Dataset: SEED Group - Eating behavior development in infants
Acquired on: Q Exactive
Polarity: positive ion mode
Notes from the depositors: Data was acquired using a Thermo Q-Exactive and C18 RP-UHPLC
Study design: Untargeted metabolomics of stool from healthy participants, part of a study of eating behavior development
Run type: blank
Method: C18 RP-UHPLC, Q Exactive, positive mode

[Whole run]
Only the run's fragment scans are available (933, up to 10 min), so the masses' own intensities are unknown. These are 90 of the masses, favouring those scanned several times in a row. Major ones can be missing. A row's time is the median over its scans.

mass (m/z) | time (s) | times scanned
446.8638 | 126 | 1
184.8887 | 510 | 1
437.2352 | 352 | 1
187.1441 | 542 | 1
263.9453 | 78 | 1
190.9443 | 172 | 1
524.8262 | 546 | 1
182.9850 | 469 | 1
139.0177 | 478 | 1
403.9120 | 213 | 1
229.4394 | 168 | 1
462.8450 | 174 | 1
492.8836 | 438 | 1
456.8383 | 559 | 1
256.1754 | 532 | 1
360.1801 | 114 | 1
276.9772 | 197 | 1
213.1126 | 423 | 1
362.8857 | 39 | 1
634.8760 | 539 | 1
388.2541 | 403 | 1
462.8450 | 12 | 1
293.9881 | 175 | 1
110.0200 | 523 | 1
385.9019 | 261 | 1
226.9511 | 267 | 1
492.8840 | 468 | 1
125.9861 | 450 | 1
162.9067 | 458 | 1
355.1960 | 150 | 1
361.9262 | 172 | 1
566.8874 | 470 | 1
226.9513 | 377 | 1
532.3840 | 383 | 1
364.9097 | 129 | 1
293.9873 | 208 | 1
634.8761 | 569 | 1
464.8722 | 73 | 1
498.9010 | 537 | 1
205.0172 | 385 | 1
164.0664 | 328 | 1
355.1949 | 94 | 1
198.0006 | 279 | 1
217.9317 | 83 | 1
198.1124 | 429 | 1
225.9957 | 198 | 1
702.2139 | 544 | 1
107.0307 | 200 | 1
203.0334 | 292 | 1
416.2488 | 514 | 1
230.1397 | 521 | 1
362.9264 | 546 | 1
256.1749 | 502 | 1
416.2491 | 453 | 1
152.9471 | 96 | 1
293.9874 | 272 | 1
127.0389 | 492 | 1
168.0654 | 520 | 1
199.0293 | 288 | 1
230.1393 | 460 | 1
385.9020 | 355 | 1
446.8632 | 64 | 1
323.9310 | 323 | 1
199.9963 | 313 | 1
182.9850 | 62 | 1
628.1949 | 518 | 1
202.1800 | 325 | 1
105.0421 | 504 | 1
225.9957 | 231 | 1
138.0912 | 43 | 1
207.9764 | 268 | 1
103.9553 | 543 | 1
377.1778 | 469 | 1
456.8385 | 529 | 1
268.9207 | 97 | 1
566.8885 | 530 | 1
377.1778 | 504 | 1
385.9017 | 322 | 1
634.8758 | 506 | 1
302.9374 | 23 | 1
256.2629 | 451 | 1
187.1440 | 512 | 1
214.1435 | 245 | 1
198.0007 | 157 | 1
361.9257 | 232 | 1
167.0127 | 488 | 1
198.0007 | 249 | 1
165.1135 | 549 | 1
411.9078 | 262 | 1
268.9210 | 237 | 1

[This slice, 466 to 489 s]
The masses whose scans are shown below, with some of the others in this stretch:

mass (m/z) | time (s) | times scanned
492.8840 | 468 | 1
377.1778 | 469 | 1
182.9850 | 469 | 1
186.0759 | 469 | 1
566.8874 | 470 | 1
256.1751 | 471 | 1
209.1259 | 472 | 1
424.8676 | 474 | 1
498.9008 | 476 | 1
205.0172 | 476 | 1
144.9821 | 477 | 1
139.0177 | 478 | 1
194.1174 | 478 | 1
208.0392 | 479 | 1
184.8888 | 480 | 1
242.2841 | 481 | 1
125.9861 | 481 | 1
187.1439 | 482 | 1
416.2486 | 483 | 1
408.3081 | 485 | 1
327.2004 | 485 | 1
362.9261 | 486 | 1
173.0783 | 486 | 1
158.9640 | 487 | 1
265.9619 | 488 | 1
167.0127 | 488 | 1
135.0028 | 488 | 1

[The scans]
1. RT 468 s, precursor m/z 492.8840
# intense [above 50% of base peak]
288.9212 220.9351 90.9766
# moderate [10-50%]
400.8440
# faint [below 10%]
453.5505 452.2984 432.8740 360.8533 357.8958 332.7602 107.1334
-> Likely inorganic or metal-containing ion. (p = 0.80)

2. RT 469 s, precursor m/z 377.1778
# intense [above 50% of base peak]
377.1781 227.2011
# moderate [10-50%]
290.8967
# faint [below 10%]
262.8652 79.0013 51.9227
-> Tentative composition C15H30NaO9+. Another ion of the same compound would help confirm this. (p = 0.83)

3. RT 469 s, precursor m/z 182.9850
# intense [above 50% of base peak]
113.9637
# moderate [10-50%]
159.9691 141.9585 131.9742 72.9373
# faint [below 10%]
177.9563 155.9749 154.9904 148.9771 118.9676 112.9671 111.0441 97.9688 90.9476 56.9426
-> Likely inorganic or metal-containing ion. (p = 0.80)

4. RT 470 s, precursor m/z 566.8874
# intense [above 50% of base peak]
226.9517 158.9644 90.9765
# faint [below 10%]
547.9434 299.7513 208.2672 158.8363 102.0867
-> Likely salt cluster ion. (p = 0.80)

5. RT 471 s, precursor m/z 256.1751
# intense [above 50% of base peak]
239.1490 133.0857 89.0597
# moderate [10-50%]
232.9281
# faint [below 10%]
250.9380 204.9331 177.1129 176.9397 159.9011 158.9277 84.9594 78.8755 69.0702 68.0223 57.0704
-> [M+NH4]+ of C10H22O6; best candidate, uncertain: pentaethylene glycol, OCCOCCOCCOCCOCCO. (p = 0.65).
Fragment ions:
  239.1490: C10H23O6+ (NH3 lost)
  177.1129: C8H17O4+
  133.0857: C6H13O3+
  89.0597: C4H9O2+
  69.0702: C5H9+
Possible structures for C10H22O6 [M+NH4]+ (probability):
  pentaethylene glycol, OCCOCCOCCOCCOCCO (0.65)
  something else (0.35)

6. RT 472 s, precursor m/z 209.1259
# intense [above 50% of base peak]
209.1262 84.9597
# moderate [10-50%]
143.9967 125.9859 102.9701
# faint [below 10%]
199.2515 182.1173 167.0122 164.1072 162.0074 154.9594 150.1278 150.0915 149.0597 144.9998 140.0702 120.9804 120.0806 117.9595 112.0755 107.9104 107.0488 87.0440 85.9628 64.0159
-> Ion formula C9H18N2NaO2+; adduct and structure open. Another ion of the same compound would help confirm this. Some main peaks are unassigned, so the spectrum may be mixed.

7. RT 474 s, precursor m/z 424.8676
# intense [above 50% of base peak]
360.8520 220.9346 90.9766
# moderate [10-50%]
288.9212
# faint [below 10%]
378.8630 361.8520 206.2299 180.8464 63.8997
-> Likely inorganic or metal-containing ion. (p = 0.80)

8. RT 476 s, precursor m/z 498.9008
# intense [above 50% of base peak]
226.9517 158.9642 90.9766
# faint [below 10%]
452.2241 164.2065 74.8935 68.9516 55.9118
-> Likely salt cluster ion. (p = 0.96)

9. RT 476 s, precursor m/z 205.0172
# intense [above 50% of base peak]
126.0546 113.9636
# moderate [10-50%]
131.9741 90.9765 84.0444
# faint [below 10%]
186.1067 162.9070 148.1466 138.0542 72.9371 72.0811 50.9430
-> Likely inorganic or metal-containing ion. A better scan would help confirm this. (p = 0.78)

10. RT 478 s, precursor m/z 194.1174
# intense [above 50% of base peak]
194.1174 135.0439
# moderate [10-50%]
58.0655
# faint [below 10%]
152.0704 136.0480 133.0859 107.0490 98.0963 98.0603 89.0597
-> [M]+ of C11H16NO2; best candidate, uncertain: (4-carboxyphenyl)methyl-trimethylazanium, C[N+](C)(C)Cc1ccc(C(=O)O)cc1. (p = 0.57).
Fragment ions:
  194.1174: precursor
  135.0439: C8H7O2+ (C3H9N lost)
  107.0490: C7H7O+ (C4H9NO lost)
  98.0963: C6H12N+ (C5H4O2 lost)
  98.0603: C5H8NO+ (C6H8O lost)
  58.0655: C3H8N+
Possible structures for C11H16NO2 [M]+ (probability):
  (4-carboxyphenyl)methyl-trimethylazanium, C[N+](C)(C)Cc1ccc(C(=O)O)cc1 (0.57)
  (3-carboxyphenyl)methyl-trimethylazanium, C[N+](C)(C)Cc1cccc(C(=O)O)c1 (0.06)
  something else (0.37)

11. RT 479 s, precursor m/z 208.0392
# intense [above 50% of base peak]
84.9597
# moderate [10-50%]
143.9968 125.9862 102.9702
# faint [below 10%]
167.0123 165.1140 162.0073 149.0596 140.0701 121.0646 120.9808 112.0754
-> Reads as calcium adduct ion (CaC7H10N3O2+). (p = 0.80)

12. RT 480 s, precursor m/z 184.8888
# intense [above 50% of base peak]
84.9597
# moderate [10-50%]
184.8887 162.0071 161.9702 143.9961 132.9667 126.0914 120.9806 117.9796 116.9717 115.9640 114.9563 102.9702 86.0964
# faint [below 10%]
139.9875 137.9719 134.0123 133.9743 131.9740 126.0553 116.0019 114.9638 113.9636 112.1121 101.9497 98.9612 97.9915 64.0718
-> Formula: undetermined. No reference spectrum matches.

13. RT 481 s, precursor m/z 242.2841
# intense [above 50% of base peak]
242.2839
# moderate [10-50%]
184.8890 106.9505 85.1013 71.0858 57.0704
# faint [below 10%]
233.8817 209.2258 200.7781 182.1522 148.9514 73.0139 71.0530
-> Ion formula C16H36N+; adduct and structure open.

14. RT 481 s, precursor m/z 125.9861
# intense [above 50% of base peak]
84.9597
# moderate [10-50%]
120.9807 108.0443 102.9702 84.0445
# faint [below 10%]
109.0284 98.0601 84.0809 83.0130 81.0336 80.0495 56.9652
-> Reads as calcium adduct ion (CaC3H4NO2+). (p = 0.65)

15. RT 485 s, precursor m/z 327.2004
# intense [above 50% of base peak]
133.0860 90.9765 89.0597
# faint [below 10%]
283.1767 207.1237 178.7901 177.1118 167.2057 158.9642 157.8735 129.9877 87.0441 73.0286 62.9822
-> Likely heptaethylene glycol, OCCOCCOCCOCCOCCOCCOCCO or a close isomer (C14H30O8, [M+H]+). (p = 0.78). Class: Organooxygen compounds.
Fragment ions:
  177.1118: C8H17O4+
  133.0860: C6H13O3+
  89.0597: C4H9O2+
  87.0441: C4H7O2+
  73.0286: C3H5O2+
Possible structures for C14H30O8 [M+H]+ (probability):
  heptaethylene glycol, OCCOCCOCCOCCOCCOCCOCCO (0.43)
  something else (0.57)

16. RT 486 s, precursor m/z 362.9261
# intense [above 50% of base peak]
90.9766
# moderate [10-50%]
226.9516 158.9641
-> Likely salt cluster ion. (p = 0.94)

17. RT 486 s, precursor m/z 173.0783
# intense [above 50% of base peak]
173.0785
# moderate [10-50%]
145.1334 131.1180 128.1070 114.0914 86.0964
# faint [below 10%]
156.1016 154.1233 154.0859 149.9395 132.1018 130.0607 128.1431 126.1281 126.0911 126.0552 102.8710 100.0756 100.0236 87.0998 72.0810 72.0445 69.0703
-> Formula: undetermined. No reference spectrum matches.

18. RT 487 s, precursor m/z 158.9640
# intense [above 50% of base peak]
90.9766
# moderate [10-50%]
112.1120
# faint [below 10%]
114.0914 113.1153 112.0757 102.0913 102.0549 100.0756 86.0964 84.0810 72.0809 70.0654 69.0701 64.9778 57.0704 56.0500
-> Formula: undetermined. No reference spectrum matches.

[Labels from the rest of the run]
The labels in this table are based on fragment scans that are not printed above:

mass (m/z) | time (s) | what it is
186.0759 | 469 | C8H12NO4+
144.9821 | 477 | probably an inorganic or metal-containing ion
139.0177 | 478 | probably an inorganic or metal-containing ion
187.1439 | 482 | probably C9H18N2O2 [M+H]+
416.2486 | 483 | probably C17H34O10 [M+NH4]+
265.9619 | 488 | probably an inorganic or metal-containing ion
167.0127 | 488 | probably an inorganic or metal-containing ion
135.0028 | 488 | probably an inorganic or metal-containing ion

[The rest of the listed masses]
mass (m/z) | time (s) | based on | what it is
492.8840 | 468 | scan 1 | probably an inorganic or metal-containing ion
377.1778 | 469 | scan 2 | tentatively C15H30NaO9+
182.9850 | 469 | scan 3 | probably an inorganic or metal-containing ion
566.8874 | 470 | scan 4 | probably a salt cluster ion
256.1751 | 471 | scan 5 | tentatively pentaethylene glycol, C10H22O6 [M+NH4]+, usually a lab contaminant
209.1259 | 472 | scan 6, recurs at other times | probably C9H18N2NaO2+ (the spectrum may be mixed) (perhaps background, or a peak's tail)
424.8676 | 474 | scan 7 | probably an inorganic or metal-containing ion
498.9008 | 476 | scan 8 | probably a salt cluster ion
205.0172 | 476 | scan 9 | probably an inorganic or metal-containing ion
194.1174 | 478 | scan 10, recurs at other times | tentatively (4-carboxyphenyl)methyl-trimethylazanium, C11H16NO2 [M]+, usually a lab contaminant (perhaps background, or a peak's tail)
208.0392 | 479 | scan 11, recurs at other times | probably a calcium adduct ion (perhaps background, or a peak's tail)
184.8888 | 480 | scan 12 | unlabelled
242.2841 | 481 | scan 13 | probably C16H36N+
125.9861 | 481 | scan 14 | probably a calcium adduct ion
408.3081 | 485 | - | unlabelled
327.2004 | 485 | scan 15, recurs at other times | likely heptaethylene glycol or an isomer, C14H30O8 [M+H]+, usually a lab contaminant (perhaps background, or a peak's tail)
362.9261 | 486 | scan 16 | probably a salt cluster ion
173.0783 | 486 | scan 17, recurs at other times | unlabelled (perhaps background, or a peak's tail)
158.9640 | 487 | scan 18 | unlabelled